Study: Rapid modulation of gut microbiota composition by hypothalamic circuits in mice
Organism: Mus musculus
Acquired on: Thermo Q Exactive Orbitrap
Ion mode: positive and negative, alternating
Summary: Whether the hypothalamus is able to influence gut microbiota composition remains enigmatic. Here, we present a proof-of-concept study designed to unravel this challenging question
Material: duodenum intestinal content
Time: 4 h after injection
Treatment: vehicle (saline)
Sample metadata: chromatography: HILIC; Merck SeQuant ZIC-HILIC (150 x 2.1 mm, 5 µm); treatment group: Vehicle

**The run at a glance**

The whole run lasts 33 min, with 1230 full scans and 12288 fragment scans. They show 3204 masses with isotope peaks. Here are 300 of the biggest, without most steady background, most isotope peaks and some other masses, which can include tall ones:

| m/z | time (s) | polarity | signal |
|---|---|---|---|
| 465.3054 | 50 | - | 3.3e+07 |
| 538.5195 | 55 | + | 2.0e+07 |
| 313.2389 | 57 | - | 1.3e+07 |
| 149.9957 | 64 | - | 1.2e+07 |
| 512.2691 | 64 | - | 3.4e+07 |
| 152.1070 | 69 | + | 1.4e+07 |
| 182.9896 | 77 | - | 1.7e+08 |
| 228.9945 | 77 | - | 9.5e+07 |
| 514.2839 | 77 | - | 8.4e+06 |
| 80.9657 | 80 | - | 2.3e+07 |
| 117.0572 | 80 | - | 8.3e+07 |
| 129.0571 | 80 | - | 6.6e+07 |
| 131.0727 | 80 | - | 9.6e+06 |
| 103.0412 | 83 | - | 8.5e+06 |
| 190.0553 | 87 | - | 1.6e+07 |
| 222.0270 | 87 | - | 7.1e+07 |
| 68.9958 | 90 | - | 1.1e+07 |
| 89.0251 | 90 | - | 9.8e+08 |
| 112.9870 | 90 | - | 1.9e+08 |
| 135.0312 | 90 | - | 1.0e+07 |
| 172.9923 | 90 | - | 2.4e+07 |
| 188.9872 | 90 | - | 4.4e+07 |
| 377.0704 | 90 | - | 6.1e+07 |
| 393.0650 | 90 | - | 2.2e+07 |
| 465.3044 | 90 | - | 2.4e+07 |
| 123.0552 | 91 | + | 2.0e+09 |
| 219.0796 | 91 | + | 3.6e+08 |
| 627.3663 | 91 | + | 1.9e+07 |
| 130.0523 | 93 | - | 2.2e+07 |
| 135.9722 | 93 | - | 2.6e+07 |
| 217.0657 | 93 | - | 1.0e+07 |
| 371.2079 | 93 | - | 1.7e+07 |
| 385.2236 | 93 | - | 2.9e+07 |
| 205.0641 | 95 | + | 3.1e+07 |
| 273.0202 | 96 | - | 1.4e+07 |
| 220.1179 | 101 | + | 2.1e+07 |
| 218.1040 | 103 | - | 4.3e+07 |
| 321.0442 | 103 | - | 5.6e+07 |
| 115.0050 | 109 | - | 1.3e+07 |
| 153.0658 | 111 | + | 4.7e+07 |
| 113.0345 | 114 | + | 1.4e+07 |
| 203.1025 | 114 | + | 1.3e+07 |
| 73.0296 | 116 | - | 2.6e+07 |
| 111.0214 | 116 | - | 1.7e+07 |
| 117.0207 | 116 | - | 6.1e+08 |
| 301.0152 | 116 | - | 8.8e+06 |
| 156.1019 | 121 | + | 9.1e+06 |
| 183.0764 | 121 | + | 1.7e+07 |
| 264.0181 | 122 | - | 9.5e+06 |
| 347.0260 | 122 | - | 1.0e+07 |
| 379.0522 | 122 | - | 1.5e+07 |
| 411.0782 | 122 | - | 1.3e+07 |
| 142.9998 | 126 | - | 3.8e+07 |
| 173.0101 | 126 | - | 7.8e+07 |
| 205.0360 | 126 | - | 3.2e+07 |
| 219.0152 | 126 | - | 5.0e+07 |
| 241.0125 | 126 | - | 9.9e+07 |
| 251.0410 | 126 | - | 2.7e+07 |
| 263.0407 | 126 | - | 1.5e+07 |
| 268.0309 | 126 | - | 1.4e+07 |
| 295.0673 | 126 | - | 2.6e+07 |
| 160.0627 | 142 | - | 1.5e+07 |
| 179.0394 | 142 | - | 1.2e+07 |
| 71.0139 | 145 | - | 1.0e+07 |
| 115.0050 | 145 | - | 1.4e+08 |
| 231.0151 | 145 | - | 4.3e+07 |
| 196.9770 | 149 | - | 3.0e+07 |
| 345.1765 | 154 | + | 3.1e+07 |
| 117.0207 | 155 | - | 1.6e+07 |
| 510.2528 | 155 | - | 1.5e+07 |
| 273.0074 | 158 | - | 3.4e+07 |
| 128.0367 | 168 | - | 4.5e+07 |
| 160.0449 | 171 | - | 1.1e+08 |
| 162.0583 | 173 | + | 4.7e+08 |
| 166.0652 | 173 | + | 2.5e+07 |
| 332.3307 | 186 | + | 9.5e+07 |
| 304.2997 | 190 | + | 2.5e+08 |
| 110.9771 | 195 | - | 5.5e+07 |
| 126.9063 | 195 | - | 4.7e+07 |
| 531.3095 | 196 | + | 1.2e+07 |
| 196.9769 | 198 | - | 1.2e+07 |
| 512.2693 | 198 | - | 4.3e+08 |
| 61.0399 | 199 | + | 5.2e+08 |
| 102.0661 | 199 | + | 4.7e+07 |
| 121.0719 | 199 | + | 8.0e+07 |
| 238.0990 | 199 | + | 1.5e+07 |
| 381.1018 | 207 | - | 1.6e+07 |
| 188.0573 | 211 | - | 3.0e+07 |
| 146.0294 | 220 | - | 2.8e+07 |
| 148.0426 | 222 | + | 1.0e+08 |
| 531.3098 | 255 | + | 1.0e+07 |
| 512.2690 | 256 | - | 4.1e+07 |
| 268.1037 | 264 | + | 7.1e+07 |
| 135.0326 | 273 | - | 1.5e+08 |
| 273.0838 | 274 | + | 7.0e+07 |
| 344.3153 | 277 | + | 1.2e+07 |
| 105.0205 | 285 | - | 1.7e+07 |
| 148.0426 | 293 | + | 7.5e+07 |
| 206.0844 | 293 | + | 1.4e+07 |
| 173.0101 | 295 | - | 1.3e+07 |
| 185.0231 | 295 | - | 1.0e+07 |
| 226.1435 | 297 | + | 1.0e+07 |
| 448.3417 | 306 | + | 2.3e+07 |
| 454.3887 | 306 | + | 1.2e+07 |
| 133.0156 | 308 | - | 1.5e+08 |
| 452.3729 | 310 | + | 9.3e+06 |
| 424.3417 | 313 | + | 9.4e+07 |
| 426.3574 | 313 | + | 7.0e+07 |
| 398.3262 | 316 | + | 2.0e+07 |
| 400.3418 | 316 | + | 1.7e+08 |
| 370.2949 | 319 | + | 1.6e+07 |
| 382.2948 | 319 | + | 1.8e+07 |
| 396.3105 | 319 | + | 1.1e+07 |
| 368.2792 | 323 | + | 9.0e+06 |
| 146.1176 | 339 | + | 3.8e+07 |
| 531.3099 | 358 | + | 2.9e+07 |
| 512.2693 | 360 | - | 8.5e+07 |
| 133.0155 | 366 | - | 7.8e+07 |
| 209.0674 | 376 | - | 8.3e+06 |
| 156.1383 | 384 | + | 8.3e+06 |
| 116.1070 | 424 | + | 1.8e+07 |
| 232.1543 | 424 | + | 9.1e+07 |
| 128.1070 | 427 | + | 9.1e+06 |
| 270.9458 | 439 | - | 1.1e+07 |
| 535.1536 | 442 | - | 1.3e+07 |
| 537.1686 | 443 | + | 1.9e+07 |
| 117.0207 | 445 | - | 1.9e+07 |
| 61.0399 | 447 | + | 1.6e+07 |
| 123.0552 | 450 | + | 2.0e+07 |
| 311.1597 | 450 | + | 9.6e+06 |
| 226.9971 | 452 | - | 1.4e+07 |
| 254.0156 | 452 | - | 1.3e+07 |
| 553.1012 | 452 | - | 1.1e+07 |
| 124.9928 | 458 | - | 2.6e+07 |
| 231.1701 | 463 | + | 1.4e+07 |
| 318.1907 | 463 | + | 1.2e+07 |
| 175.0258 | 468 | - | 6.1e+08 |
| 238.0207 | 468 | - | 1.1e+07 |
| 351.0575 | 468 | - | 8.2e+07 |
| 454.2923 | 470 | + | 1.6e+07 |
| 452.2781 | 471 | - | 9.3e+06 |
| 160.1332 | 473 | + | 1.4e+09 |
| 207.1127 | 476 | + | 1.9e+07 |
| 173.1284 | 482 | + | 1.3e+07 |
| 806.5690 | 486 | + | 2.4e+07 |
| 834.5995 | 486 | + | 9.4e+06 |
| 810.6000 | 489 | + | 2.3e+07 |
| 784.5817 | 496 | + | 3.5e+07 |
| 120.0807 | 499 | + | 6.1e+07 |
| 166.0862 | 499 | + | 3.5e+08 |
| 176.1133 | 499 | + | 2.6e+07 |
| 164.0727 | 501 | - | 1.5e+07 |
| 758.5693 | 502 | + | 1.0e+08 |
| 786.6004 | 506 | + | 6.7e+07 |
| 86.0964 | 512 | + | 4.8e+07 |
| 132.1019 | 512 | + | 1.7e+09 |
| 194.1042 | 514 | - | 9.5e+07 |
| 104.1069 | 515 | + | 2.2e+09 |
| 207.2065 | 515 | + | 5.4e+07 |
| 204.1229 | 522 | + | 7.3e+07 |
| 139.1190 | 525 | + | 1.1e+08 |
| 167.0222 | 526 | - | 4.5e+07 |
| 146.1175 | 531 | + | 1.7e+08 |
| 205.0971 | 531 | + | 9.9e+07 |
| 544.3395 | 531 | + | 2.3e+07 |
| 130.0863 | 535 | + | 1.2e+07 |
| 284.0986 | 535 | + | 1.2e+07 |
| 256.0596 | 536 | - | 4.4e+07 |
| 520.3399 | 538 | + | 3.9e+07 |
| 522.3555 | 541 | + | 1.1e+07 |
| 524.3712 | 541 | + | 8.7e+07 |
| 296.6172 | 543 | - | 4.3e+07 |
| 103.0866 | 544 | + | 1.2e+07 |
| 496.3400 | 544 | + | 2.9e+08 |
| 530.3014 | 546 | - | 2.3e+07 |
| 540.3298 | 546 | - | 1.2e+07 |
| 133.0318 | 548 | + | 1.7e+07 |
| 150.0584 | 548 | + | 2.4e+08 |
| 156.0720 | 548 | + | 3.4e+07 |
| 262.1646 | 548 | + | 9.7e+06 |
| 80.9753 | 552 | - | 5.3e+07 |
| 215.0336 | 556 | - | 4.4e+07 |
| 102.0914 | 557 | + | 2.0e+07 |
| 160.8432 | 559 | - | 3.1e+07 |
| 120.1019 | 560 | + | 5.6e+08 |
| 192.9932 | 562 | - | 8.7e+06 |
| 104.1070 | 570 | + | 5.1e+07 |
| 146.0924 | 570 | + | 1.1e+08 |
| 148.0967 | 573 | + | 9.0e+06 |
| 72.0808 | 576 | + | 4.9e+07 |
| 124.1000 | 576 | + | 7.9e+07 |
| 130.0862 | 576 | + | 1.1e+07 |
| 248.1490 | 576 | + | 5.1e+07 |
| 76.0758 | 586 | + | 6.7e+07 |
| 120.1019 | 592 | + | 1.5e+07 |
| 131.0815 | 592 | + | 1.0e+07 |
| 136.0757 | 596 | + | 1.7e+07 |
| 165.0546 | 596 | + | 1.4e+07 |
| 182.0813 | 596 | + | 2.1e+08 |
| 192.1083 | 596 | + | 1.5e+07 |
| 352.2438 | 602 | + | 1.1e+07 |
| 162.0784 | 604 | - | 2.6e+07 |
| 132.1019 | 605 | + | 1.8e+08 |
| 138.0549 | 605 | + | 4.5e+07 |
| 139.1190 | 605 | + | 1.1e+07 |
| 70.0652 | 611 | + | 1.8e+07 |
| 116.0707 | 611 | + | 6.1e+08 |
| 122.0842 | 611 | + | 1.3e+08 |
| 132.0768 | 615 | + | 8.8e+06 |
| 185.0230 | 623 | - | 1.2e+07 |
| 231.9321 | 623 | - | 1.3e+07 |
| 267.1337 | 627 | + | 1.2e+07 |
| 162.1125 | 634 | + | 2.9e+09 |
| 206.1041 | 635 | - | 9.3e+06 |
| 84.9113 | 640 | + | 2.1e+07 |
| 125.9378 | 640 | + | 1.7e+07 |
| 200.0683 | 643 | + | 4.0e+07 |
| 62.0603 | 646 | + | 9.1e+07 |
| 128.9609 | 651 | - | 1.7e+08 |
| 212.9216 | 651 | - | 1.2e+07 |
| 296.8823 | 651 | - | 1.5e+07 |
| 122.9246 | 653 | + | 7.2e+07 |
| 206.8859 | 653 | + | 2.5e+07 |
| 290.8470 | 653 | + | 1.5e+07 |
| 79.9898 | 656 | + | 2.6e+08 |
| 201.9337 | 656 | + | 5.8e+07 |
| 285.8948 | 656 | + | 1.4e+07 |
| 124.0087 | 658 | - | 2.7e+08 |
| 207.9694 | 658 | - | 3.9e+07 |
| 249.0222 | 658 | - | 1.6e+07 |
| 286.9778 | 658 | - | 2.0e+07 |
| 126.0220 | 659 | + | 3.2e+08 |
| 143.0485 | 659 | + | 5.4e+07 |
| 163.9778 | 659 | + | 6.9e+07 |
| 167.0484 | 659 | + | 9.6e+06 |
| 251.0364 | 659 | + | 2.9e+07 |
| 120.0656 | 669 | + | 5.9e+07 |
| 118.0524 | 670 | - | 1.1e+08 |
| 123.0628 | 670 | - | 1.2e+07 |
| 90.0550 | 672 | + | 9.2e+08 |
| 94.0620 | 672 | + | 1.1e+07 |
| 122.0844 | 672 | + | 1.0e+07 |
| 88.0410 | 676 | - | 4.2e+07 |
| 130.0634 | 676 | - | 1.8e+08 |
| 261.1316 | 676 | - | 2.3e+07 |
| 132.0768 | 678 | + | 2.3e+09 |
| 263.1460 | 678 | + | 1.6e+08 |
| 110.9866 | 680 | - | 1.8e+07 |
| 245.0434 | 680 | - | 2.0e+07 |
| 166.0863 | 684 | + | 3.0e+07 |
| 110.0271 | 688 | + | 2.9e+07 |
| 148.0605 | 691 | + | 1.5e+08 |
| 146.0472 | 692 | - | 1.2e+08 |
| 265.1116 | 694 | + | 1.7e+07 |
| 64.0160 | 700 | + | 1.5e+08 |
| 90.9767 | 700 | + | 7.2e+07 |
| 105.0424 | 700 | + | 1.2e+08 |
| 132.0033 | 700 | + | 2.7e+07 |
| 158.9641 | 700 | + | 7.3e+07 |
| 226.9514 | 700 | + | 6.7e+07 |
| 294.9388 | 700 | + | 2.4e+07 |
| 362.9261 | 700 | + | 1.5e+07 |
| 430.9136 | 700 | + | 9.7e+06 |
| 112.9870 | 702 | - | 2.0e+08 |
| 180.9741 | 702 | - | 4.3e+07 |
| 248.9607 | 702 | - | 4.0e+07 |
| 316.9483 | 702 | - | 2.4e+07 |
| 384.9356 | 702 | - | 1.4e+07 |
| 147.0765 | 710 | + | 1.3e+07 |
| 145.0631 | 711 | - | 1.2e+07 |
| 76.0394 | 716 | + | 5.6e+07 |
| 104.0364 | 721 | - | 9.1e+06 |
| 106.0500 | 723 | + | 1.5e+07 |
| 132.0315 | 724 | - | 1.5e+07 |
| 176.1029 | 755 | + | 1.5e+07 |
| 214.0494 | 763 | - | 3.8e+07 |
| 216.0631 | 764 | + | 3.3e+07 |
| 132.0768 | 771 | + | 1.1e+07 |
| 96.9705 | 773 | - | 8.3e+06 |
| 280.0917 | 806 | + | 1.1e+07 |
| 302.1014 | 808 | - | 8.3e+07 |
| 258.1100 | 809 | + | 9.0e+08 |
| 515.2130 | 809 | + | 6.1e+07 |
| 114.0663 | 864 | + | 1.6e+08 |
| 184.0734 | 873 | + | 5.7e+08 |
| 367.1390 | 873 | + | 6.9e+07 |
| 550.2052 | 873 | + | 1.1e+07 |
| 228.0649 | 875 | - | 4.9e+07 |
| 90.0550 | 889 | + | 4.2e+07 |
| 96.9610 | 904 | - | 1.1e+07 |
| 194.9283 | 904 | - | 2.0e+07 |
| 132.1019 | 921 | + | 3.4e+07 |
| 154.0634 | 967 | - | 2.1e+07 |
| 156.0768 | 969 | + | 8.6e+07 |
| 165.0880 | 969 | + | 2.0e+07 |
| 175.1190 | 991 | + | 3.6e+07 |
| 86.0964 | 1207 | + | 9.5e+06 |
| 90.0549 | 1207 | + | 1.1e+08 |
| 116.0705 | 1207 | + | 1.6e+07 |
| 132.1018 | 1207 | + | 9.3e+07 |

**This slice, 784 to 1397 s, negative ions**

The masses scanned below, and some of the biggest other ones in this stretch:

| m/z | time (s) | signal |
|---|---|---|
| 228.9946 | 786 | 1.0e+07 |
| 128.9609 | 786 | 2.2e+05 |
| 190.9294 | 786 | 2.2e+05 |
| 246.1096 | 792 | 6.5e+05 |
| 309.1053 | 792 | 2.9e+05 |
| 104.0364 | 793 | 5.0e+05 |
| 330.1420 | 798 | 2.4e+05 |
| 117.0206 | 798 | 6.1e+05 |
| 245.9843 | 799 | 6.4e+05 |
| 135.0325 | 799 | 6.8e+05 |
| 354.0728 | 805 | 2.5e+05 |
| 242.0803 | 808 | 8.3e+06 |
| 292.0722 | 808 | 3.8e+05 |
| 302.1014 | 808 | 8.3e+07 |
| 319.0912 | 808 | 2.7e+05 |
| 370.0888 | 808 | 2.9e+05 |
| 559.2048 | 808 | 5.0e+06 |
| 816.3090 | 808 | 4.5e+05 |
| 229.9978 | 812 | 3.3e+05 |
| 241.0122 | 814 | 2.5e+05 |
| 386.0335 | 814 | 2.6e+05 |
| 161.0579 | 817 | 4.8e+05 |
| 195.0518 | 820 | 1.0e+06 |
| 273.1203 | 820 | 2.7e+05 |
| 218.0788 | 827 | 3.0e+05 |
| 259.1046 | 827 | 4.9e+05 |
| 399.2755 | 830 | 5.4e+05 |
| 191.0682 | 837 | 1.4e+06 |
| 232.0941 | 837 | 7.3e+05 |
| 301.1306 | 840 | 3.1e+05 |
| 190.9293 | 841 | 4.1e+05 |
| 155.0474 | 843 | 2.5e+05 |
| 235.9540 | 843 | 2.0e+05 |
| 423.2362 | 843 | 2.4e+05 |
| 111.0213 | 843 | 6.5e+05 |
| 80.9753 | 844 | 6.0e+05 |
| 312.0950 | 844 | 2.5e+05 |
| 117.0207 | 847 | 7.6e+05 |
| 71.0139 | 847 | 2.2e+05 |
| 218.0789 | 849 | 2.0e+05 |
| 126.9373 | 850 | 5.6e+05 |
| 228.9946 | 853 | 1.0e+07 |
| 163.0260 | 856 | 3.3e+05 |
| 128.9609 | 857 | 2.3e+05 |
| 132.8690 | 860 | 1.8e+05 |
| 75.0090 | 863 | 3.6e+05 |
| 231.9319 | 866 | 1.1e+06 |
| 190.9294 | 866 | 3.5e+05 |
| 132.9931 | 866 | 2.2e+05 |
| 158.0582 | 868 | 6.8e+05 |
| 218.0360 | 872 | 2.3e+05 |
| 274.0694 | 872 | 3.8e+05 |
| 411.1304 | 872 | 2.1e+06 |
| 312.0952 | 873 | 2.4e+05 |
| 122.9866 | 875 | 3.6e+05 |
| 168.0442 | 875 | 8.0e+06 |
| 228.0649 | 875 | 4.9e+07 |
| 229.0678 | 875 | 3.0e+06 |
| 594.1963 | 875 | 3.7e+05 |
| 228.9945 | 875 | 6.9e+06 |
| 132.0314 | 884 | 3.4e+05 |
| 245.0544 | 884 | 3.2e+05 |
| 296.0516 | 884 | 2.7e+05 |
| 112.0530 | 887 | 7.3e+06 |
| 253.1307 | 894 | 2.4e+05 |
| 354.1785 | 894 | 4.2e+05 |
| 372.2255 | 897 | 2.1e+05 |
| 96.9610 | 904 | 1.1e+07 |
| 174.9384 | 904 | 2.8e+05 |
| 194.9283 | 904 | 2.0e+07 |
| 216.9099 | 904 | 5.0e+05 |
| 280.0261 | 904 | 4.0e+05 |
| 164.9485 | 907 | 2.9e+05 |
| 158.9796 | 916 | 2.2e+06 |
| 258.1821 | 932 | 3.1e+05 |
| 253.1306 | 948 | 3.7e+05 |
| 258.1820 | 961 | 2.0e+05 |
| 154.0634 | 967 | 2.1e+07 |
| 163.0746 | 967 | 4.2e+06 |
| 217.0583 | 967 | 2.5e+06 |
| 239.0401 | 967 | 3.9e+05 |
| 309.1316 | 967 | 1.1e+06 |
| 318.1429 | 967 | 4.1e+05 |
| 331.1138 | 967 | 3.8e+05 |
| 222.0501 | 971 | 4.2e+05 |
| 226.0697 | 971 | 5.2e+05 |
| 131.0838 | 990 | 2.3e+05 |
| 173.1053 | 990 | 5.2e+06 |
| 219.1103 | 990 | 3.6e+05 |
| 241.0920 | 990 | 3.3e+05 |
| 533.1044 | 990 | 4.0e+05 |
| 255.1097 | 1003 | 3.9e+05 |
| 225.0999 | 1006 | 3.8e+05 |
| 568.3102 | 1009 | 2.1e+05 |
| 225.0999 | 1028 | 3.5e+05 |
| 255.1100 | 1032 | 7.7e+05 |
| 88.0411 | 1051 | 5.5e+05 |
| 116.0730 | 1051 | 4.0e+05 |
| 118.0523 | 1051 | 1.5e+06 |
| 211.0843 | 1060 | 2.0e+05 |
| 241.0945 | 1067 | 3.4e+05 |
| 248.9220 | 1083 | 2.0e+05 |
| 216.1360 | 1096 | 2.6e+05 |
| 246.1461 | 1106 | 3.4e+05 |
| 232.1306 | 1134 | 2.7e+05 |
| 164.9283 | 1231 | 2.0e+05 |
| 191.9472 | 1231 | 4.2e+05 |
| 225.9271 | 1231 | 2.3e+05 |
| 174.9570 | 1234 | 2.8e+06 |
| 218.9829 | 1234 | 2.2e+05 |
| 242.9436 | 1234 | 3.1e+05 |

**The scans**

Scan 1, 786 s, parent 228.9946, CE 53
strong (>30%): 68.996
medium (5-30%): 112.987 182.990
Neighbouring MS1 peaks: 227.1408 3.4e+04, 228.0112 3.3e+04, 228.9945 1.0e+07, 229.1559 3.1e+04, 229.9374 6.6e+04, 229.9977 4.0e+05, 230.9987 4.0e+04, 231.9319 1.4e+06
Tentative composition C4H3F6O4-.

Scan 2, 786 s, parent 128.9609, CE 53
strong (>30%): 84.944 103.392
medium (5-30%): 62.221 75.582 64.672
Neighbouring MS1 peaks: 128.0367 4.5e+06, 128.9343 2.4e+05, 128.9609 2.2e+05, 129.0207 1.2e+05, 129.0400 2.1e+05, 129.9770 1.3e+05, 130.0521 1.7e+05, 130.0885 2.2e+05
Reads as inorganic or metal-containing ion. A better scan would help confirm this. The spectrum may be mixed.

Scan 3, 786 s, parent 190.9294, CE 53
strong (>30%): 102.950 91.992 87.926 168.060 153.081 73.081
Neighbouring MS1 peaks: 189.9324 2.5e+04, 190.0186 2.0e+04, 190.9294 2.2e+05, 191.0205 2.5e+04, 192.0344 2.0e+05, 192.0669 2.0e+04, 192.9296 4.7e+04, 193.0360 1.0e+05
Reads as inorganic or metal-containing ion. A better scan would help confirm this.

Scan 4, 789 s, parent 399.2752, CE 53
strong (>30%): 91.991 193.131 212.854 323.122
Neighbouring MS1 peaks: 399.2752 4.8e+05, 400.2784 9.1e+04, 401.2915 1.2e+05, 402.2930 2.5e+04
Tentative composition C22H39O6-. Some main peaks are unassigned, so the spectrum may be mixed.

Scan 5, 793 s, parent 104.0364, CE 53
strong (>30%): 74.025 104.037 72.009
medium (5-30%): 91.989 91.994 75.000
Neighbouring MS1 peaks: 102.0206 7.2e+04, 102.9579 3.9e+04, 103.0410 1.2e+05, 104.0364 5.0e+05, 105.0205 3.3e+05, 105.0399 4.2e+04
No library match. No confident formula. Neutral losses: CH2O to 74.025, CH4O to 72.009. By mass alone: 74.025 C2H4NO2-, 72.009 C2H2NO2-.

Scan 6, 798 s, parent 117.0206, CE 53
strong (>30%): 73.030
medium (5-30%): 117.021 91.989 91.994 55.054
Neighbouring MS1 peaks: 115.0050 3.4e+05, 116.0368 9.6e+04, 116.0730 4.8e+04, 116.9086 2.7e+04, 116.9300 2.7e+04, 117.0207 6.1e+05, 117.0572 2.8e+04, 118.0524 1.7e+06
Tentative composition C5HN4-. This ion alone may not settle the call.

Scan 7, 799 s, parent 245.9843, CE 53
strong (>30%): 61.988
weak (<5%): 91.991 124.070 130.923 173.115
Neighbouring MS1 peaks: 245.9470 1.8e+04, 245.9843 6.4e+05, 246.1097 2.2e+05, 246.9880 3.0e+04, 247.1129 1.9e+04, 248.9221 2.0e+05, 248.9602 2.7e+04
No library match. Candidate ion formulas, none certain: C4H9NO7PS- 0.71.

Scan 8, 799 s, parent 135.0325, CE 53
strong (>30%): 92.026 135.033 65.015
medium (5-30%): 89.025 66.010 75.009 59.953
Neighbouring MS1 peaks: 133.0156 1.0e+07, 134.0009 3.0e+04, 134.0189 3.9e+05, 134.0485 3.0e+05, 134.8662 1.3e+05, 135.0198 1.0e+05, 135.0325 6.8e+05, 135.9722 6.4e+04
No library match. No confident formula. Neutral losses: HNCO to 92.026.

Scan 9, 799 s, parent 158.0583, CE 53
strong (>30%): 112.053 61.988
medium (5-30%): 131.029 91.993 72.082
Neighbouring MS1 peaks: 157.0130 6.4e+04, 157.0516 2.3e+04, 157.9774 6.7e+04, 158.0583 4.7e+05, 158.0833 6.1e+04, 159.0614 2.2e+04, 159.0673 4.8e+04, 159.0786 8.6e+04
Tentative composition C3H13NO4P-. A better scan would help confirm this.

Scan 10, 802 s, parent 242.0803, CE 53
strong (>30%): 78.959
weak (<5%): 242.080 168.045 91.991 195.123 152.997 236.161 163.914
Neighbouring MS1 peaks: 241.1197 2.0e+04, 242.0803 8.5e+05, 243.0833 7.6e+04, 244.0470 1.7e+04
Likely formula C7H18NO6P ([M-H]-, ion C7H17NO6P-).

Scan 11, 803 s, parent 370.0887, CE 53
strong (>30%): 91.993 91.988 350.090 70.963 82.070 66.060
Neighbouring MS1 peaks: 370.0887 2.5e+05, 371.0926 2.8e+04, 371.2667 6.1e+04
Tentative composition C10H22NNaO10P-. This ion alone may not settle the call. Some main peaks are unassigned, so the spectrum may be mixed.

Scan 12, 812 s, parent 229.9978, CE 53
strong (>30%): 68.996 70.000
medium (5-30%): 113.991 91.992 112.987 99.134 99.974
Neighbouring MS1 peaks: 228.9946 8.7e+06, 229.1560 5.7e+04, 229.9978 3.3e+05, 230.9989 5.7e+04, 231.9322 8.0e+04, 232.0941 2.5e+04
Tentative composition C4H3F6O4-. The selected precursor is its M+1 isotope peak.

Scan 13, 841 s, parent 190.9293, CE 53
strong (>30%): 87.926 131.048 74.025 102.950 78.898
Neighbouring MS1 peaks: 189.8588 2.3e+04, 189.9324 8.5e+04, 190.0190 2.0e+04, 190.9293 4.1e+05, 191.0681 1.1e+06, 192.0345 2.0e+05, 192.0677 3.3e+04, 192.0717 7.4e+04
Reads as inorganic or metal-containing ion. A better scan would help confirm this. The spectrum may be mixed.

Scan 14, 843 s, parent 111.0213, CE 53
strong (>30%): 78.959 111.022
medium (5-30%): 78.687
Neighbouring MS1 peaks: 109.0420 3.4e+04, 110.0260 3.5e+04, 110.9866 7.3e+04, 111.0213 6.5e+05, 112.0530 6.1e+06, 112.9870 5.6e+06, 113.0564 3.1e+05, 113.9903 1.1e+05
Reads as inorganic or metal-containing ion. A better scan would help confirm this.

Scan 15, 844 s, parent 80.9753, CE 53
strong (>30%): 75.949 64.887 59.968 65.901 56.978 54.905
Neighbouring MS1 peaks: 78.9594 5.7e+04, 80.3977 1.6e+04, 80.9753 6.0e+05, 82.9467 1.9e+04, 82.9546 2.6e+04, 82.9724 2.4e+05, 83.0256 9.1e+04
Reads as inorganic or metal-containing ion.

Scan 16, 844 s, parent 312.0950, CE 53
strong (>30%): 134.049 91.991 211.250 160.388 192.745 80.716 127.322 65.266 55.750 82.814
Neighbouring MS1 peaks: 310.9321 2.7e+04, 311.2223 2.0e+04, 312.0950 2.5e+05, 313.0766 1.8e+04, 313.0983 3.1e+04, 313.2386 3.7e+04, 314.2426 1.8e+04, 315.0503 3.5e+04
[M+HCOO]- of C10H13N5O4; a weak lead is Adenosine, Nc1ncnc2c1ncn2C1OC(CO)C(O)C1O or something close to it. Some main peaks are unassigned, so the spectrum may be mixed.

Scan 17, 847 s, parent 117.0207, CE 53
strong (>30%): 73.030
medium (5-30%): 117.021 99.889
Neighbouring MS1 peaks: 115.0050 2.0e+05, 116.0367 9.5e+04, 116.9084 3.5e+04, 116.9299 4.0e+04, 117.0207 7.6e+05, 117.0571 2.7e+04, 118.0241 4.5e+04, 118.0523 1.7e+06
Tentative composition C5HN4-. This ion alone may not settle the call.

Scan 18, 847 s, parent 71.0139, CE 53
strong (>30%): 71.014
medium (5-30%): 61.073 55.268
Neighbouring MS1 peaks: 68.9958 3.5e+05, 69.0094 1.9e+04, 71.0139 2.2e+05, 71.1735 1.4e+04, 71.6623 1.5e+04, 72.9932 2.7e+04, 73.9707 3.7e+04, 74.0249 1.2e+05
Tentative composition C3H3O2-. A better scan would help confirm this.

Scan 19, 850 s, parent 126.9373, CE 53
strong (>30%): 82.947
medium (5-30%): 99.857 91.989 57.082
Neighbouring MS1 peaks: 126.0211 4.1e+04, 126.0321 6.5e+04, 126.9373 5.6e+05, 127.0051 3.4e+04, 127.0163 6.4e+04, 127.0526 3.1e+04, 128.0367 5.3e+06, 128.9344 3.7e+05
Reads as inorganic or metal-containing ion.

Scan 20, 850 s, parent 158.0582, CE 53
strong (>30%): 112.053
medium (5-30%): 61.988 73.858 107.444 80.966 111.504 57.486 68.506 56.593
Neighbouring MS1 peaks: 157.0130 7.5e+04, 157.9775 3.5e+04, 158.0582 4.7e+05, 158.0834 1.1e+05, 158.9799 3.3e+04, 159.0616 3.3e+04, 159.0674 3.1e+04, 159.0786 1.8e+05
Tentative composition C3H13NO4P-. A better scan would help confirm this.

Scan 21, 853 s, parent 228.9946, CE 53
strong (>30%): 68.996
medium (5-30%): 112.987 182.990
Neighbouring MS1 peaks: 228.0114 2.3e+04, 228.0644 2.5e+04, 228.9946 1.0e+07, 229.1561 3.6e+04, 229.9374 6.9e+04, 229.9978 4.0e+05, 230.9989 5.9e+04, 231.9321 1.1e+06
Tentative composition C4H3F6O4-.

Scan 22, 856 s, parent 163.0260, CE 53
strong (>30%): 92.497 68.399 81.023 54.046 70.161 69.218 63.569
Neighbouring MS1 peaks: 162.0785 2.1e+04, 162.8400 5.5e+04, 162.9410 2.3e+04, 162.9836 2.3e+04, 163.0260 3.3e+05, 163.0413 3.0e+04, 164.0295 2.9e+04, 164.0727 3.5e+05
Tentative composition C6H3N4O2-. A better scan would help confirm this. Some main peaks are unassigned, so the spectrum may be mixed.

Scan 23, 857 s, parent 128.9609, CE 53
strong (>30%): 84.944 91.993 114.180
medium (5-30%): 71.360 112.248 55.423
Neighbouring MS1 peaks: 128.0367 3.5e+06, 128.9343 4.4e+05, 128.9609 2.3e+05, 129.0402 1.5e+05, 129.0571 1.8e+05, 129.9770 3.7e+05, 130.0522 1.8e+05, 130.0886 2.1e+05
Reads as inorganic or metal-containing ion. A better scan would help confirm this. The spectrum may be mixed.

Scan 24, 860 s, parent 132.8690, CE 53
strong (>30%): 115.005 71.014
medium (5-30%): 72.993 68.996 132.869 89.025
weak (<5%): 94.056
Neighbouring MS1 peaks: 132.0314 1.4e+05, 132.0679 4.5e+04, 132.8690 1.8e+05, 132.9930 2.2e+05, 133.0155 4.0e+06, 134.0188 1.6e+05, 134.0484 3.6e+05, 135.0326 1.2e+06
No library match. No confident formula. The spectrum may be mixed.

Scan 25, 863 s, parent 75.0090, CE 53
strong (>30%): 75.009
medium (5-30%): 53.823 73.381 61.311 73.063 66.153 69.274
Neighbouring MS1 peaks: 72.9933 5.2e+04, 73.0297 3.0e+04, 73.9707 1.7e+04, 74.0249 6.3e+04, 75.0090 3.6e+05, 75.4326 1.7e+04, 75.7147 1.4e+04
Tentative composition C2H3O3-. Possibly formed in the source.

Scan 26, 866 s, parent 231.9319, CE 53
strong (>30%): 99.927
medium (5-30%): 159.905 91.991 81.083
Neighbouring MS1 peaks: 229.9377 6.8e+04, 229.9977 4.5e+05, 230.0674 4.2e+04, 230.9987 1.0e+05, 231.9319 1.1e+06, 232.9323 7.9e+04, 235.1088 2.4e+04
Reads as inorganic or metal-containing ion.

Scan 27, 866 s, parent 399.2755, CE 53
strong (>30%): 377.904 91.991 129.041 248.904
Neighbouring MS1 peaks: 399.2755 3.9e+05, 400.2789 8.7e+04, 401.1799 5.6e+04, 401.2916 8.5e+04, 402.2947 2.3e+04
Tentative composition C22H39O6-. A better scan would help confirm this. Some main peaks are unassigned, so the spectrum may be mixed.

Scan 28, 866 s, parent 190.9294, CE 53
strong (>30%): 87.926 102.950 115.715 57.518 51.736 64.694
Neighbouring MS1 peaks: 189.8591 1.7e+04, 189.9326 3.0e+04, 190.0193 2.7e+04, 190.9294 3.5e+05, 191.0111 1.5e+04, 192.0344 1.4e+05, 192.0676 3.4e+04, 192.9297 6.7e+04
Reads as inorganic or metal-containing ion. A better scan would help confirm this.

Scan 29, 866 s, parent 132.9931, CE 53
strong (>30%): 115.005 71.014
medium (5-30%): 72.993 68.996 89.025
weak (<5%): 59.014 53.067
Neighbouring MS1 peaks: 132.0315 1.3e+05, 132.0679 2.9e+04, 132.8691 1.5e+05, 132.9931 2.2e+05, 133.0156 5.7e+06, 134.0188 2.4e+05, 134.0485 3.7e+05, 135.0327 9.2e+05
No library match. No confident formula. By mass alone: 71.014 C3H3O2-. The spectrum may be mixed.

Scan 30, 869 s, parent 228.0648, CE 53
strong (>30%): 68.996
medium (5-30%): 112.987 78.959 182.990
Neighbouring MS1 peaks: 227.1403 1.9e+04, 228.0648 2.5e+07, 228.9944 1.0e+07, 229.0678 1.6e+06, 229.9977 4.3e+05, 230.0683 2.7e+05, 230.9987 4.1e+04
Ion formula C6H15NO6P-; adduct and structure open. A better scan would help confirm this. Some main peaks are unassigned, so the spectrum may be mixed.

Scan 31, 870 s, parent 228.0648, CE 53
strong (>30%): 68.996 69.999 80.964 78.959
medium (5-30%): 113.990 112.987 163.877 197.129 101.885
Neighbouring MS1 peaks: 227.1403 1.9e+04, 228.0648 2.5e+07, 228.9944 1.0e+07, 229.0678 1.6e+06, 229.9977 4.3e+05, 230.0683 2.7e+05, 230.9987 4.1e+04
Ion formula C6H15NO6P-; adduct and structure open. A better scan would help confirm this. Some main peaks are unassigned, so the spectrum may be mixed.

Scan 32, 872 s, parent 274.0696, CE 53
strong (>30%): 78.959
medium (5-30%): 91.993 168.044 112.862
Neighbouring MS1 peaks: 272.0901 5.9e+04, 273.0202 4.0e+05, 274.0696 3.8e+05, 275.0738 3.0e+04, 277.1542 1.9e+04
Tentative composition C7H17NO8P-. A better scan would help confirm this.

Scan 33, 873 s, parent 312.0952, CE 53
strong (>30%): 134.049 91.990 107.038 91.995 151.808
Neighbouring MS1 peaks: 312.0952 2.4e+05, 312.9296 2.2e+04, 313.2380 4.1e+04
[M+HCOO]- of C10H13N5O4; a weak lead is Adenosine, Nc1ncnc2c1ncn2C1OC(CO)C(O)C1O or something close to it.
Structure candidates for C10H13N5O4 [M+HCOO]-, most likely first:
  Adenosine, Nc1ncnc2c1ncn2C1OC(CO)C(O)C1O: 41%
  something else: 59%

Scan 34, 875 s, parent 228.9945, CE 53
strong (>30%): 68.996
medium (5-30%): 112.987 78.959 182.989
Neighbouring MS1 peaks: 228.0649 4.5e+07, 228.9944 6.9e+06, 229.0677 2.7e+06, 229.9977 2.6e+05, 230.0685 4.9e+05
Tentative composition C4H3F6O4-.

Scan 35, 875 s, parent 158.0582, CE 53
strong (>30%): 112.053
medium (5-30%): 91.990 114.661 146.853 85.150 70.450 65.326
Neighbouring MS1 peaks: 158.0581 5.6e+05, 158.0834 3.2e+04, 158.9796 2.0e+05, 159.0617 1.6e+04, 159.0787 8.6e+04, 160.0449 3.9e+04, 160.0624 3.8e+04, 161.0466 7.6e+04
Tentative composition C3H13NO4P-. A better scan would help confirm this.

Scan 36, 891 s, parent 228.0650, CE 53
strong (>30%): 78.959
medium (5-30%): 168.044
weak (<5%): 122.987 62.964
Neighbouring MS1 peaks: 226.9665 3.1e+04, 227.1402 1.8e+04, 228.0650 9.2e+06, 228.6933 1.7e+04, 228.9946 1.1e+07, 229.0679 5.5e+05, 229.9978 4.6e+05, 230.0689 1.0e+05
Likely Phosphocholine, C[N+](C)(C)CCOP(=O)([O-])O (C5H14NO4P, [M+HCOO]-).
Structure candidates, most likely first:
  Phosphocholine, C[N+](C)(C)CCOP(=O)([O-])O as [M+HCOO]-: 86%
  Demanyl phosphate, CN(C)CCOP(=O)(O)O as [M+CH3COO]-: 3%
  something else: 11%

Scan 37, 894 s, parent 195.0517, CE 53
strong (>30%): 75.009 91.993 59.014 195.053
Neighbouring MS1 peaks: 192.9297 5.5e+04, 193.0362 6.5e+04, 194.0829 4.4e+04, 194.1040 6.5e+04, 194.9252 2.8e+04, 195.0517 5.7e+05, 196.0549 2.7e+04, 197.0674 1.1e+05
Tentative composition C6H11O7-. A better scan would help confirm this.

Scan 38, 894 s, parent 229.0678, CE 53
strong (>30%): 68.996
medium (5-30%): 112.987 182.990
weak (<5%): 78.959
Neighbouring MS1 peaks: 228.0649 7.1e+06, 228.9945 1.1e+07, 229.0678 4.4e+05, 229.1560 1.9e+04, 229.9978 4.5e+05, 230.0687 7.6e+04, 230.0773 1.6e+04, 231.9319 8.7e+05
Ion formula C6H15NO6P-; adduct and structure open. The selected precursor is its M+1 isotope peak. The spectrum may be mixed.

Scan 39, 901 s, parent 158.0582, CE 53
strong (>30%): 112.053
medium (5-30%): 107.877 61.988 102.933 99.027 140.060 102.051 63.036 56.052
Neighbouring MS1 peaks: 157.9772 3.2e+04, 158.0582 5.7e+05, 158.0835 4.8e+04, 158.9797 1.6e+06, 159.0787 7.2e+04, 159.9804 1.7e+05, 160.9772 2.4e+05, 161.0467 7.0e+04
Tentative composition C3H13NO4P-. A better scan would help confirm this.

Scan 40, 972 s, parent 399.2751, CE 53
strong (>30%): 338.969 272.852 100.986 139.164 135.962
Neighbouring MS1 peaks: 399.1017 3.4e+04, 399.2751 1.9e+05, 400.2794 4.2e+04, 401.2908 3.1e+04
Tentative composition C22H39O6-. Some main peaks are unassigned, so the spectrum may be mixed.

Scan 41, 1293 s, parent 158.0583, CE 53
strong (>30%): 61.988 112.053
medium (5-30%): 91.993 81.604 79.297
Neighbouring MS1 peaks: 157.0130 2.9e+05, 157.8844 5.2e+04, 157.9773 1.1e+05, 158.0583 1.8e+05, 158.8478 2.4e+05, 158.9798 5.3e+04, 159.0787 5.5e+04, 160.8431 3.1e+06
Tentative composition C3H13NO4P-. The spectrum may be mixed.

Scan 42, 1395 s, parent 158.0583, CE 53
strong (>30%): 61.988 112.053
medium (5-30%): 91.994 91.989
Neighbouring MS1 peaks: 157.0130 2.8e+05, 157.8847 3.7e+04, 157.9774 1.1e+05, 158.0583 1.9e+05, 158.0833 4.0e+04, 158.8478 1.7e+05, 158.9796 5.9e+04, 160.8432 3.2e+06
Tentative composition C3H13NO4P-. The spectrum may be mixed.

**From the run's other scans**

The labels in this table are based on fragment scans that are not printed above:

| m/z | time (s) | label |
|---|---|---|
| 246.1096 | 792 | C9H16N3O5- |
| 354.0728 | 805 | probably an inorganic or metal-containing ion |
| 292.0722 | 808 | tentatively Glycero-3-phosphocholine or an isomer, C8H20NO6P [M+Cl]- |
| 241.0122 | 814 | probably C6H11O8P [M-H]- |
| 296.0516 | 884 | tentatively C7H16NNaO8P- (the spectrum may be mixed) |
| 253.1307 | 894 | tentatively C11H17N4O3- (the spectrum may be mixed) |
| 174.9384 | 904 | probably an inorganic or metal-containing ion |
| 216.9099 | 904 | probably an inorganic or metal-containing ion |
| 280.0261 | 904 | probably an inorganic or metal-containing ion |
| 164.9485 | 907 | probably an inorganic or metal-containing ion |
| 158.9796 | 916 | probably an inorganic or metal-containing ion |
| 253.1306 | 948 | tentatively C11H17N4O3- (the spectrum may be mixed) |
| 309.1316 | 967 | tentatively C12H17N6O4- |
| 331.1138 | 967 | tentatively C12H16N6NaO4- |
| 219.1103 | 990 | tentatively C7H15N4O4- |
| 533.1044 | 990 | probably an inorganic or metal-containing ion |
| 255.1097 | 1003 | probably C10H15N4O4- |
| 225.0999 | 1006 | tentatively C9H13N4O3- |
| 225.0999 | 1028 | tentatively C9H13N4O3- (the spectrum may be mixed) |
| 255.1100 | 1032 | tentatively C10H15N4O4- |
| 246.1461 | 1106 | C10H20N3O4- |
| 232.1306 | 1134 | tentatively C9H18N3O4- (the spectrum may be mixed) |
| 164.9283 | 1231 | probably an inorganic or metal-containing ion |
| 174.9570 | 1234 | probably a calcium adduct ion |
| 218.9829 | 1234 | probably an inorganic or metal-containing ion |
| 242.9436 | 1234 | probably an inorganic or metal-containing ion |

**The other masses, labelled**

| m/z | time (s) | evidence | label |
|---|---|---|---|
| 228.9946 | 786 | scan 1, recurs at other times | tentatively C4H3F6O4- (perhaps background, or a peak's tail) |
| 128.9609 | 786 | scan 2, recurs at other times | probably an inorganic or metal-containing ion (perhaps background, or a peak's tail) |
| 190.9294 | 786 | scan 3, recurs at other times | probably an inorganic or metal-containing ion (perhaps background, or a peak's tail) |
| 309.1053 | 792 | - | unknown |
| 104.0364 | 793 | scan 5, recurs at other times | unknown (perhaps background, or a peak's tail) |
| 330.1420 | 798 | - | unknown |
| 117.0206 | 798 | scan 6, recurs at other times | tentatively C5HN4- (perhaps background, or a peak's tail) |
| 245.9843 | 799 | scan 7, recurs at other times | unknown (perhaps background, or a peak's tail) |
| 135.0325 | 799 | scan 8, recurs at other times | unknown (perhaps background, or a peak's tail) |
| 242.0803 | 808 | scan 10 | probably C7H18NO6P [M-H]- |
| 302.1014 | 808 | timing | probably [M+HCOO]- of the molecule that gives 292.0722 (tentatively Glycero-3-phosphocholine or an isomer) |
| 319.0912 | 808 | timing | probably [M+NO3]- of the molecule that gives 292.0722 (tentatively Glycero-3-phosphocholine or an isomer) |
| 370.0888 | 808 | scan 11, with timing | tentatively C10H22NNaO10P- (the spectrum may be mixed), though it may just be [M+CF3COO]- of the molecule that gives 292.0722 (tentatively Glycero-3-phosphocholine or an isomer) |
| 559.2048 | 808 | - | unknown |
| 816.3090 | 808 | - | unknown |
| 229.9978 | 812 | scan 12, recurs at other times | perhaps an isotope peak of C4H3F6O4- (perhaps background, or a peak's tail) |
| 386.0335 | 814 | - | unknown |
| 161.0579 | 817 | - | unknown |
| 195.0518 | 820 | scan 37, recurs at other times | tentatively C6H11O7- (perhaps background, or a peak's tail) |
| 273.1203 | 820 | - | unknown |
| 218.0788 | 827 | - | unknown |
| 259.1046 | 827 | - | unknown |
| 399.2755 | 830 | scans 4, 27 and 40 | tentatively C22H39O6- (the spectrum may be mixed) |
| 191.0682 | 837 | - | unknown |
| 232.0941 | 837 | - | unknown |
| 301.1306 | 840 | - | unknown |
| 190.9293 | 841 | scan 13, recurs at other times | probably an inorganic or metal-containing ion (perhaps background, or a peak's tail) |
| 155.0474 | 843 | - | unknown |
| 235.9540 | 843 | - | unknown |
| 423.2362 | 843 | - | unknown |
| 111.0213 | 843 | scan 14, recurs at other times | probably an inorganic or metal-containing ion (perhaps background, or a peak's tail) |
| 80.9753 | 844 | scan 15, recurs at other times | probably an inorganic or metal-containing ion (perhaps background, or a peak's tail) |
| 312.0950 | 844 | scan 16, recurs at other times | tentatively Adenosine or an isomer, C10H13N5O4 [M+HCOO]- (the spectrum may be mixed) (perhaps background, or a peak's tail) |
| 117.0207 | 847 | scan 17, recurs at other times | tentatively C5HN4- (perhaps background, or a peak's tail) |
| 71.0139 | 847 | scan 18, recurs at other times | tentatively C3H3O2- (perhaps background, or a peak's tail) |
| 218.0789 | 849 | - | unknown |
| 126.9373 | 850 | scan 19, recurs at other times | probably an inorganic or metal-containing ion (perhaps background, or a peak's tail) |
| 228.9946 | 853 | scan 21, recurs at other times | tentatively C4H3F6O4- (perhaps background, or a peak's tail) |
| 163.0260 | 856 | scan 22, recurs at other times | tentatively C6H3N4O2- (the spectrum may be mixed) (perhaps background, or a peak's tail) |
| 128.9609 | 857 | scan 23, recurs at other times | probably an inorganic or metal-containing ion (perhaps background, or a peak's tail) |
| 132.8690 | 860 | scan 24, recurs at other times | unknown (perhaps background, or a peak's tail) |
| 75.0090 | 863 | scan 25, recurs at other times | tentatively C2H3O3- (perhaps background, or a peak's tail) |
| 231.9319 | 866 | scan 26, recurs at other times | probably an inorganic or metal-containing ion (perhaps background, or a peak's tail) |
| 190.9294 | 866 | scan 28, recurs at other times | probably an inorganic or metal-containing ion (perhaps background, or a peak's tail) |
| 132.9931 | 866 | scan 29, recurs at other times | unknown (perhaps background, or a peak's tail) |
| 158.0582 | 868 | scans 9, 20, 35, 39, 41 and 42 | tentatively C3H13NO4P- |
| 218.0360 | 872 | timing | probably [M+Cl]- of the molecule that gives 228.0649 (likely Phosphocholine) |
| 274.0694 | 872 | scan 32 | tentatively C7H17NO8P- |
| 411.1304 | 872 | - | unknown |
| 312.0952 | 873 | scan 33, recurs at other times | tentatively Adenosine or an isomer, C10H13N5O4 [M+HCOO]- (perhaps background, or a peak's tail) |
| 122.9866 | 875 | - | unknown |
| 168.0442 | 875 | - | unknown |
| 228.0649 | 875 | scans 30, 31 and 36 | likely Phosphocholine, C5H14NO4P [M+HCOO]- |
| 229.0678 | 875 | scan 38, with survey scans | probably an isotope peak of 228.0649 |
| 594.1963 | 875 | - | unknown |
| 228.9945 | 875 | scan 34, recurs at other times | tentatively C4H3F6O4- (perhaps background, or a peak's tail) |
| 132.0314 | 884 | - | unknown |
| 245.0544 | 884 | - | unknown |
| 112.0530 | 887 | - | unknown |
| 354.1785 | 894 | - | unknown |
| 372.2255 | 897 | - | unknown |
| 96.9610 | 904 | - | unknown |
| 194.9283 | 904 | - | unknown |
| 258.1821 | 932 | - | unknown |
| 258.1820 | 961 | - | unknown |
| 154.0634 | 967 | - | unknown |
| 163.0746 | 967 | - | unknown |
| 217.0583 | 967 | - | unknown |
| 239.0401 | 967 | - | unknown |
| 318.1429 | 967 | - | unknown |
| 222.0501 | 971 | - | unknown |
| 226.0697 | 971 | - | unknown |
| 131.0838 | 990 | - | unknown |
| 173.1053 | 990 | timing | probably [M-H]- of the molecule that gives 219.1103 (tentatively C6H14N4O2) |
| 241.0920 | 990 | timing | probably [M-H+HCOONa]- of the molecule that gives 219.1103 (tentatively C6H14N4O2) |
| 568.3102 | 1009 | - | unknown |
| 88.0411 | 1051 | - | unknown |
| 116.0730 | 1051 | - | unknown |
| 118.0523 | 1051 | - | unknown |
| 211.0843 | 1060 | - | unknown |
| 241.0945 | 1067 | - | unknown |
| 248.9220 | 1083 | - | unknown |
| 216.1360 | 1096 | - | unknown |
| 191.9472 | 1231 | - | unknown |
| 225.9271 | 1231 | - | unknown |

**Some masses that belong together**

- At 808 s, 3 masses probably come from one molecule, tentatively Glycero-3-phosphocholine or an isomer (C8H20NO6P): 292.0722 [M+Cl]-, 302.1014 [M+HCOO]- and 319.0912 [M+NO3]-.
- At 875 s, 2 masses probably come from one molecule, likely Phosphocholine (C5H14NO4P): 228.0649 [M+HCOO]- and 218.0360 [M+Cl]-.
- At 990 s, 3 masses probably come from one molecule, C6H14N4O2: 219.1103 [M+HCOO]-, 173.1053 [M-H]- and 241.0920 [M-H+HCOONa]-.